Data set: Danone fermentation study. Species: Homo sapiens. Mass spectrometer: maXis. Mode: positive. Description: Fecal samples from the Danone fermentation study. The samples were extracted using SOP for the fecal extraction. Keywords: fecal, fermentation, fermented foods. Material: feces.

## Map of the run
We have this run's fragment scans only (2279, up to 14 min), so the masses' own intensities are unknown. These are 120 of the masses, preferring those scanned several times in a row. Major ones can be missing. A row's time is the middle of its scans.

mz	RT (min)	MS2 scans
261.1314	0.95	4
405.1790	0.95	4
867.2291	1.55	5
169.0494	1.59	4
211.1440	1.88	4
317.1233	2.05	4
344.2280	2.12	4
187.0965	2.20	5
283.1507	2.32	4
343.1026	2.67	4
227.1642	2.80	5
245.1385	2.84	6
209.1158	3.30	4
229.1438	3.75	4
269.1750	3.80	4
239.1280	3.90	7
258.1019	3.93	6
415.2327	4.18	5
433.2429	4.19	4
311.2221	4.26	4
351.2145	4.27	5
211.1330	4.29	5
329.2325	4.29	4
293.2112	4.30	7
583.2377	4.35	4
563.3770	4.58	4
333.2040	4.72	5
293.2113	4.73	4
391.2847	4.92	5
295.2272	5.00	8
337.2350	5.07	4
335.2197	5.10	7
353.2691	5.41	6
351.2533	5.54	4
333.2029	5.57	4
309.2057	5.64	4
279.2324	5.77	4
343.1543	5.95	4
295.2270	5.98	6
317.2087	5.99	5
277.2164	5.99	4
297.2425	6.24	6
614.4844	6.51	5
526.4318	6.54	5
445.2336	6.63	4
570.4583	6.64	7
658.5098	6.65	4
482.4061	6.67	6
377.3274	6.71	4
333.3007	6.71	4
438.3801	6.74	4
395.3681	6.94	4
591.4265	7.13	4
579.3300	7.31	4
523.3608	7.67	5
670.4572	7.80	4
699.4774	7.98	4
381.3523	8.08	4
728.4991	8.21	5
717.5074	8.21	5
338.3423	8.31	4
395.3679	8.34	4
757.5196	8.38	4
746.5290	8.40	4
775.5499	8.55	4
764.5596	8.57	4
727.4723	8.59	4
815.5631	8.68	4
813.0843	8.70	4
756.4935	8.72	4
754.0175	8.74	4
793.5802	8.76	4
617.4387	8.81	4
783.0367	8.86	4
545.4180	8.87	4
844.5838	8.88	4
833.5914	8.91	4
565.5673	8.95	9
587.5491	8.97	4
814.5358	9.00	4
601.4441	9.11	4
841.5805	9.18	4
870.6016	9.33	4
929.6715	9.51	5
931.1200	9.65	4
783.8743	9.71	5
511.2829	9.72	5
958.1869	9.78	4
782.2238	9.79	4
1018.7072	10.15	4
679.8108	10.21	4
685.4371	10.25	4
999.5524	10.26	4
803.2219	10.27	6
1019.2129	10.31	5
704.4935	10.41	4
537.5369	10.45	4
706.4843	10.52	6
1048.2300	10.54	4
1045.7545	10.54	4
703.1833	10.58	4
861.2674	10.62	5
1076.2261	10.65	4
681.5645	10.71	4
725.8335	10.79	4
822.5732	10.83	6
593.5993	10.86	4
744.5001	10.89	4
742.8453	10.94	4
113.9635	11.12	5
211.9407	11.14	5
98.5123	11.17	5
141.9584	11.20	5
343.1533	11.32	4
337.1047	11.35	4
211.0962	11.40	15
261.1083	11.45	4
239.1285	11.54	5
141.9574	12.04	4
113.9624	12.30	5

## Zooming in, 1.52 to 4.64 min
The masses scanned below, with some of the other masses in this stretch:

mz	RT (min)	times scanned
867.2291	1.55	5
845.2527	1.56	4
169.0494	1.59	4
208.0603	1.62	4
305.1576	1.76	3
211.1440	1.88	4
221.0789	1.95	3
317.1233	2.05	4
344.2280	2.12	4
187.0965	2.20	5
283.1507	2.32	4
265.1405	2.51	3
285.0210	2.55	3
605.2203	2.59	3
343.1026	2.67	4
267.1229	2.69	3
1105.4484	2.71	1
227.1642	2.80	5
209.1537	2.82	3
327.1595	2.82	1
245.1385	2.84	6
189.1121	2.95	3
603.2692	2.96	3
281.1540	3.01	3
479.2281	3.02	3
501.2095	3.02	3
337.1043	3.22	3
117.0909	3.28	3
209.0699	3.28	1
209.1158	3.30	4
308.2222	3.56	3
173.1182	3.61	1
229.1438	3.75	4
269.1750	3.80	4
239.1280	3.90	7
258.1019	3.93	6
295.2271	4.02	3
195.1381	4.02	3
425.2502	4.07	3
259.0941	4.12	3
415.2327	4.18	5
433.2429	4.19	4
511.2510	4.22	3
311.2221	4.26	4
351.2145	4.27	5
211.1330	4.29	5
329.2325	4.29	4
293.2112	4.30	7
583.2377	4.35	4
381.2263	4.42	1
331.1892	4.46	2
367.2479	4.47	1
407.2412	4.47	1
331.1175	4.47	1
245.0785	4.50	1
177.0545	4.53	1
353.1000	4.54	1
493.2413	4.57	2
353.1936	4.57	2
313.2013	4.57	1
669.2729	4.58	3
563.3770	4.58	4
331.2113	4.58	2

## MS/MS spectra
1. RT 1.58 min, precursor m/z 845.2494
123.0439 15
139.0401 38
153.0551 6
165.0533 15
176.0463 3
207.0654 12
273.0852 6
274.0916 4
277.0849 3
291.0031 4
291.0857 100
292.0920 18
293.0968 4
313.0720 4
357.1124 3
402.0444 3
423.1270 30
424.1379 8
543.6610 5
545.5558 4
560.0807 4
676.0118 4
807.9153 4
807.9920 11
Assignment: Composition C40H45O20+; not identified further. Confidence 0.94. Likely class: Flavonoids.
Fragment ions: 423.1270: C20H23O10+; 291.0857: C15H15O6+; 207.0654: C11H11O4+; 153.0551: C8H9O3+; 123.0439: C7H7O2+

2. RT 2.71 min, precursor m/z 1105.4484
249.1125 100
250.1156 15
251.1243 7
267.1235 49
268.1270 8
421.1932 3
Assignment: Composition C54H73O24+; not identified further. Confidence 0.98.
Fragment ions: 267.1235: C14H19O5+; 249.1125: C14H17O4+

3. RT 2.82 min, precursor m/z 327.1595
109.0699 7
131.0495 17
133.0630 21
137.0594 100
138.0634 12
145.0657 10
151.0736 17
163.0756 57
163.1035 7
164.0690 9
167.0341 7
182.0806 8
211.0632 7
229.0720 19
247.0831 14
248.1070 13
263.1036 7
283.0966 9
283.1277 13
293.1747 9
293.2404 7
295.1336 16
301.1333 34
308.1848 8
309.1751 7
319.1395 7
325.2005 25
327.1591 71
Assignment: Composition C20H23O4+; not identified further. Confidence 1.00.
Fragment ions: 327.1591: C20H23O4+ precursor; 295.1336: C19H19O3+ loss of CH4O; 283.0966: C17H15O4+ loss of C3H8; 167.0341: C8H7O4+; 163.0756: C10H11O2+; 145.0657: C10H9O+; 137.0594: C8H9O2+; 131.0495: C9H7O+
Structure candidates for C20H26O6 [M+H-2H2O]+, most likely first: Secoisolariciresinol, COc1cc(CC(CO)C(CO)Cc2ccc(O)c(OC)c2)ccc1O 0.26; not listed 0.74

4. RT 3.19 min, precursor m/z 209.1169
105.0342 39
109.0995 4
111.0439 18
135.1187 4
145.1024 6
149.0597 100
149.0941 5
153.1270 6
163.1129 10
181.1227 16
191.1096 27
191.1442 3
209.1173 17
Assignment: C12H17O3+; most likely C12H16O3 as [M+H]+. No structure assigned. Confidence 0.97.
Fragment ions: 209.1173: C12H17O3+ precursor; 181.1227: C11H17O2+ loss of CO; 153.1270: C10H17O+ loss of C2O2; 149.0597: C9H9O2+ loss of C3H8O; 111.0439: C6H7O2+ loss of C6H10O; 105.0342: C7H5O+
Structure candidates for C12H16O3 [M+H]+, most likely first: 2-propoxyethyl benzoate, CCCOCCOC(=O)c1ccccc1 0.24; 2-propan-2-yloxyethyl benzoate, CC(C)OCCOC(=O)c1ccccc1 0.07; not listed 0.69

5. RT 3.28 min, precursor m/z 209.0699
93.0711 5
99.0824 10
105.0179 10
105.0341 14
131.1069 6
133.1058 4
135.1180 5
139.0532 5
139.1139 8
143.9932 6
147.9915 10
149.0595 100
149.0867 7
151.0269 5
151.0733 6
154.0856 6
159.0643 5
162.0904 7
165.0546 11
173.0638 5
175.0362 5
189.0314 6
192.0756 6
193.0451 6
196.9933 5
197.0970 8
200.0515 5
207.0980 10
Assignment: By mass alone: 131.1069 C7H15O2+.

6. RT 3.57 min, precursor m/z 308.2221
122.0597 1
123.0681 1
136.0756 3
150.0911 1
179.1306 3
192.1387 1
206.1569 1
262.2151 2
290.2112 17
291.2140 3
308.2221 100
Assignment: C18H30NO3+; most likely C18H29NO3 as [M+H]+. No structure assigned. Confidence 1.00. Likely class: Pyridines and derivatives.
Fragment ions: 308.2221: C18H30NO3+ precursor; 290.2112: C18H28NO2+ loss of H2O; 192.1387: C12H18NO+; 179.1306: C11H17NO+•; 150.0911: C9H12NO+; 136.0756: C8H10NO+; 122.0597: C7H8NO+

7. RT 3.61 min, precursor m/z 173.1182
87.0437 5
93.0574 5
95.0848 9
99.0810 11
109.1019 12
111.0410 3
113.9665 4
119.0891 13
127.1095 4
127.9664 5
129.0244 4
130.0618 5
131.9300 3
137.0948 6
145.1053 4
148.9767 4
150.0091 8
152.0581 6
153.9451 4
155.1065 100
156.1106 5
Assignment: Tentative composition C9H17O3+. Another ion of the same compound would help confirm this. Confidence 0.77.
Fragment ions: 155.1065: C9H15O2+ loss of H2O; 109.1019: C8H13+ loss of CH2O2 + H2O; 99.0810: C6H11O+ loss of C3H6O2; 95.0848: C7H11+ loss of C2H6O3; 87.0437: C4H7O2+ loss of C5H10O

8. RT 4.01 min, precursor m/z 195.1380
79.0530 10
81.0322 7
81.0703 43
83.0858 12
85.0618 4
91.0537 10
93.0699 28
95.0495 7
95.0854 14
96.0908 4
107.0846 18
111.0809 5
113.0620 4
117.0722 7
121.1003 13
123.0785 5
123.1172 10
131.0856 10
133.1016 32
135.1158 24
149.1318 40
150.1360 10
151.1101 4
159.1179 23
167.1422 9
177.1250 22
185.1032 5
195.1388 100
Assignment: Composition C12H19O2+; not identified further. Confidence 1.00.
Fragment ions: 195.1388: C12H19O2+ precursor; 167.1422: C11H19O+ loss of CO; 149.1318: C11H17+ loss of CH2O2; 135.1158: C10H15+ loss of C2H4O2; 133.1016: C10H13+ loss of C2H6O2; 131.0856: C10H11+; 123.1172: C9H15+ loss of C3H4O2; 121.1003: C9H13+ loss of C3H6O2; 111.0809: C7H11O+ loss of C5H8O; 107.0846: C8H11+ loss of C4H8O2; 95.0854: C7H11+; 95.0495: C6H7O+; 93.0699: C7H9+; 91.0537: C7H7+; 83.0858: C6H11+; 81.0703: C6H9+

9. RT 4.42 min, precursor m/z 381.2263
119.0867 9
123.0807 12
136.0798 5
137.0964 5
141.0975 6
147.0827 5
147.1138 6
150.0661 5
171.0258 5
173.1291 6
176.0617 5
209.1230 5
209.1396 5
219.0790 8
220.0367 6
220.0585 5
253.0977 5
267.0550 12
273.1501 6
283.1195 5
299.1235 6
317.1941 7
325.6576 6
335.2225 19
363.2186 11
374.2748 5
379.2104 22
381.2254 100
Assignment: Tentative composition C21H33O6+.

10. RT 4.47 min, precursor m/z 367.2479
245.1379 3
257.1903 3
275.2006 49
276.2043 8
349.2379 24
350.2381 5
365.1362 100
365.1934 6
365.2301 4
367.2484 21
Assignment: Tentative composition C21H35O5+.

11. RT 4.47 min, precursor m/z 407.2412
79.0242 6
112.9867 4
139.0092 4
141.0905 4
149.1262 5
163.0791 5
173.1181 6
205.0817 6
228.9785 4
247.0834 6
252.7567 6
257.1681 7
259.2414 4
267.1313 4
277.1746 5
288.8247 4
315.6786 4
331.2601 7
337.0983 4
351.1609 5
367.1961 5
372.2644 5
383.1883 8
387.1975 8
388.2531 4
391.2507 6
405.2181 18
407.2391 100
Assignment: Tentative composition C21H36NaO6+. A better scan would help confirm this.

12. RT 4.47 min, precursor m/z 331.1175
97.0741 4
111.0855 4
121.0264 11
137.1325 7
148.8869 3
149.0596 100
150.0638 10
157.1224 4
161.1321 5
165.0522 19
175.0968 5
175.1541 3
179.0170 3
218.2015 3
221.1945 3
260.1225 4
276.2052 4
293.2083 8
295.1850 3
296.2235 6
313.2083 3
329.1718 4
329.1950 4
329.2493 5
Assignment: Tentative composition C18H19O6+. Confidence 0.61.
Fragment ions: 149.0596: C9H9O2+

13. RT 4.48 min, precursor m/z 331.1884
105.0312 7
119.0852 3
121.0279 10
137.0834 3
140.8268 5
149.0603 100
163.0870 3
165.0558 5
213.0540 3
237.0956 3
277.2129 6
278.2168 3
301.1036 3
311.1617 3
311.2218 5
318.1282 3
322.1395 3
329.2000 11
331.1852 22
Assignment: Tentative composition C18H28NaO4+. Confidence 0.61.
Fragment ions: 331.1852: C18H28NaO4+ precursor; 149.0603: C9H9O2+; 121.0279: C7H5O2+; 105.0312: C5H6NaO+

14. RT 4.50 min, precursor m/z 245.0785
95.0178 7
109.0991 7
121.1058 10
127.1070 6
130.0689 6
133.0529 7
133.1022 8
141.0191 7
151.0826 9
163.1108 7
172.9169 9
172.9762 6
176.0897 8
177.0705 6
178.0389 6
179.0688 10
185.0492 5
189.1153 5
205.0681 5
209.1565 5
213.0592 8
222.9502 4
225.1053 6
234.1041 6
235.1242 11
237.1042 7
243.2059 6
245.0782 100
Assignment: Tentative composition C12H14NaO4+.

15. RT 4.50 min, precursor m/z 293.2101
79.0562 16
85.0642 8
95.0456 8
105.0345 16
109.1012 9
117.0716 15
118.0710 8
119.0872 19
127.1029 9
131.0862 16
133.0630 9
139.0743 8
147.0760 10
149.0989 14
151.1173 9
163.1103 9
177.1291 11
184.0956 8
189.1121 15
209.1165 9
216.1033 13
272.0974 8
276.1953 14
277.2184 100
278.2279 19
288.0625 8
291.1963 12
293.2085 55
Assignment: By mass alone: 131.0862 C10H11+, 109.1012 C8H13+.

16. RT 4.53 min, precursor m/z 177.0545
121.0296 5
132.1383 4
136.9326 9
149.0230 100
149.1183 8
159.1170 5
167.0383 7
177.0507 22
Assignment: Composition C10H9O3+; not identified further. A better scan would help confirm this. Confidence 0.98.
Fragment ions: 149.0230: C8H5O3+ loss of C2H4
Structure candidates for C10H10O4 [M+H-H2O]+, most likely first: Monoethyl phthalate, CCOC(=O)c1ccccc1C(=O)O 0.32; not listed 0.68

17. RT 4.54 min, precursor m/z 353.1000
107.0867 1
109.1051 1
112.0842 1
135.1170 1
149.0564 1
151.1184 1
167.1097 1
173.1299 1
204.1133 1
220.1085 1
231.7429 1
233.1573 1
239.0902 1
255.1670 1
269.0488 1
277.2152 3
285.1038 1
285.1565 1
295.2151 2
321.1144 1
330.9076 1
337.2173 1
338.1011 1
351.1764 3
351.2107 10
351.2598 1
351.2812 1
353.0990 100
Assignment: Tentative composition C18H18NaO6+.

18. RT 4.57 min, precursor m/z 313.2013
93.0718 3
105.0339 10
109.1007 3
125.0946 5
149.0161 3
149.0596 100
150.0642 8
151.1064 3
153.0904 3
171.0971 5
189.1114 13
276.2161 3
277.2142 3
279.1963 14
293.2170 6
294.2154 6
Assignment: Tentative composition C17H29O5+. A better scan would help confirm this. Confidence 0.84.
Fragment ions: 189.1114: C9H17O4+; 149.0596: C9H9O2+; 105.0339: C7H5O+
Structure candidates for C17H28O5 [M+H]+, most likely first: Arteether, CCOC1OC2OC3(C)CCC4C(C)CCC(C1C)C24OO3 0.19; dimethyl 2-[(E)-6-cyclohexyloxyhex-4-enyl]propanedioate, COC(=O)C(CCCC=CCOC1CCCCC1)C(=O)OC 0.08; not listed 0.73

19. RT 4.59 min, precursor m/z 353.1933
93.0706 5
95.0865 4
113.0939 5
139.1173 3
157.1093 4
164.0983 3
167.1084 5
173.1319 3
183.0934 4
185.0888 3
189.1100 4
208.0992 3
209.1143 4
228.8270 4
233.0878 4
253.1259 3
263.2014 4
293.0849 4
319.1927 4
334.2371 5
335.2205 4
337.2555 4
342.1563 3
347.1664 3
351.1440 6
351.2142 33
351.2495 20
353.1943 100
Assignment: Tentative composition C17H30NaO6+. Another ion of the same compound would help confirm this.

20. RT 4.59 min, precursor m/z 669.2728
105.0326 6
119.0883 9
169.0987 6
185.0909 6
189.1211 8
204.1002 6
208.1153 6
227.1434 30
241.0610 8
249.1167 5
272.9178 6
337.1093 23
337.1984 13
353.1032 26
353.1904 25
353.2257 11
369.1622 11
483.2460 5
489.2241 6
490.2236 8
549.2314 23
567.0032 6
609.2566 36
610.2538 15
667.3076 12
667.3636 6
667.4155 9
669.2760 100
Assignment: Tentative composition C30H46NaO15+. Confidence 0.59.
Fragment ions: 669.2760: C30H46NaO15+ precursor; 609.2566: C30H41O13+; 483.2460: C21H39O12+; 353.2257: C27H29+; 353.1904: C26H25O+; 353.1032: C20H17O6+; 337.1984: C17H30NaO5+; 337.1093: C11H22NaO10+; 227.1434: C16H19O+; 105.0326: C7H5O+

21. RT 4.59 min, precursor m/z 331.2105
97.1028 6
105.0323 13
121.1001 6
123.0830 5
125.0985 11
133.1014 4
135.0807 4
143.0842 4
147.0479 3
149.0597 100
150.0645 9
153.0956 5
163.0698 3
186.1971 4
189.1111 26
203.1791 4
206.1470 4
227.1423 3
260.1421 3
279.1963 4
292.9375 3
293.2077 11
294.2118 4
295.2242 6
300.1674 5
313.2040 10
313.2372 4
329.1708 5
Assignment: Tentative composition C17H31O6+. A better scan would help confirm this. Confidence 0.69.
Fragment ions: 189.1111: C9H17O4+; 149.0597: C9H9O2+

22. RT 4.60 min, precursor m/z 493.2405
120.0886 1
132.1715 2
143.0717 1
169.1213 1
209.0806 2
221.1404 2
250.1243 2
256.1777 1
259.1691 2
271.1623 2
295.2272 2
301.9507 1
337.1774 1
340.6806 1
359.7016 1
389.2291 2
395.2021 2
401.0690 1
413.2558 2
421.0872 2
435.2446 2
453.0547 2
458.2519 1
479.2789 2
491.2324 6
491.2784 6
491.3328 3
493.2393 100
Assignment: Tentative composition C24H38NaO9+. Another ion of the same compound would help confirm this.

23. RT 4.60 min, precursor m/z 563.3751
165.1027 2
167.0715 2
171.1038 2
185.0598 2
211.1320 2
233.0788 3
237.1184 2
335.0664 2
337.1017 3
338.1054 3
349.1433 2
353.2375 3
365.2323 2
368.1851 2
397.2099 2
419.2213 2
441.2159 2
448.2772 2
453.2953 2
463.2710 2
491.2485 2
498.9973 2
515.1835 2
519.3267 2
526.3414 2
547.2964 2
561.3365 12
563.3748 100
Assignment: Tentative composition C27H56NaO10+. Another ion of the same compound would help confirm this.

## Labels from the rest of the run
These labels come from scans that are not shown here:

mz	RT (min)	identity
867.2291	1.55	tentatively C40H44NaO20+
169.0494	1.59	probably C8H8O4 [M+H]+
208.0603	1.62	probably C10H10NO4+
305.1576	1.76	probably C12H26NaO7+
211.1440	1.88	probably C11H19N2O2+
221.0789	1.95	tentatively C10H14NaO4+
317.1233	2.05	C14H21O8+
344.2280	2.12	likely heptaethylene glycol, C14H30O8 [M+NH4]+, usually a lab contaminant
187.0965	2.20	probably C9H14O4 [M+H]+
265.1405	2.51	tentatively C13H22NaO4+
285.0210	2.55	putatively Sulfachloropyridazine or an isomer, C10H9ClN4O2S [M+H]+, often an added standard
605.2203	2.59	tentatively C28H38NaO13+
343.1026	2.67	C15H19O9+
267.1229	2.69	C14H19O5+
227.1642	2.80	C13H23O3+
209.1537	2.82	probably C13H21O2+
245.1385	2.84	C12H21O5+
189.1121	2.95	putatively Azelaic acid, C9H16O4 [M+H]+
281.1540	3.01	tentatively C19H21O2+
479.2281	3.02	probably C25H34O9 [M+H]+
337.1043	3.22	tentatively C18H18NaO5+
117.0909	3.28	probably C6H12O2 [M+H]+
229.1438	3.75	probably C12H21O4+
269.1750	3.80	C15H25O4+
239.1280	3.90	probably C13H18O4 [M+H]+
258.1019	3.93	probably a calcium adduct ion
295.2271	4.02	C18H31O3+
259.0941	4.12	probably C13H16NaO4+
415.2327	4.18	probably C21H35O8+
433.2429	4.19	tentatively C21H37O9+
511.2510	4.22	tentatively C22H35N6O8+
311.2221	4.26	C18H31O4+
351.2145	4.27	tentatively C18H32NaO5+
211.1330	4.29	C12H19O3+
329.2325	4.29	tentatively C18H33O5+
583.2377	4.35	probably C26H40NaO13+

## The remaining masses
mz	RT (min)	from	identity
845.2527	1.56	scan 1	C40H45O20+
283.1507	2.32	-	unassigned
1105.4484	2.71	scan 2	C54H73O24+
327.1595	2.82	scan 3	C20H23O4+
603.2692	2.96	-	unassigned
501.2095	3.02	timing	probably [M+Na]+ of the molecule that gives 479.2281 (C25H34O9)
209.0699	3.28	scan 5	unassigned
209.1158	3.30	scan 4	probably C12H16O3 [M+H]+
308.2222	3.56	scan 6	probably C18H29NO3 [M+H]+
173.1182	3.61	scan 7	tentatively C9H17O3+
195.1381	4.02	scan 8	C12H19O2+
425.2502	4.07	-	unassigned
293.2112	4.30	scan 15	unassigned
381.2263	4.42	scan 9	tentatively C21H33O6+
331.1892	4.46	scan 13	tentatively C18H28NaO4+
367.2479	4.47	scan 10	tentatively C21H35O5+
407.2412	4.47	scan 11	tentatively C21H36NaO6+
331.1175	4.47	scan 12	tentatively C18H19O6+
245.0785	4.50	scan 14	tentatively C12H14NaO4+
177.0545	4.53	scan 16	probably C10H9O3+
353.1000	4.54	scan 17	tentatively C18H18NaO6+
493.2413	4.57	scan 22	tentatively C24H38NaO9+
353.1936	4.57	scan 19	tentatively C17H30NaO6+
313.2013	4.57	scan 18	tentatively C17H29O5+
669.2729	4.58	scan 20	tentatively C30H46NaO15+
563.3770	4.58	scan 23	tentatively C27H56NaO10+
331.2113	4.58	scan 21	tentatively C17H31O6+

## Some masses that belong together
- At 3.02 min, 2 masses probably come from one molecule, C25H34O9: 479.2281 [M+H]+ and 501.2095 [M+Na]+.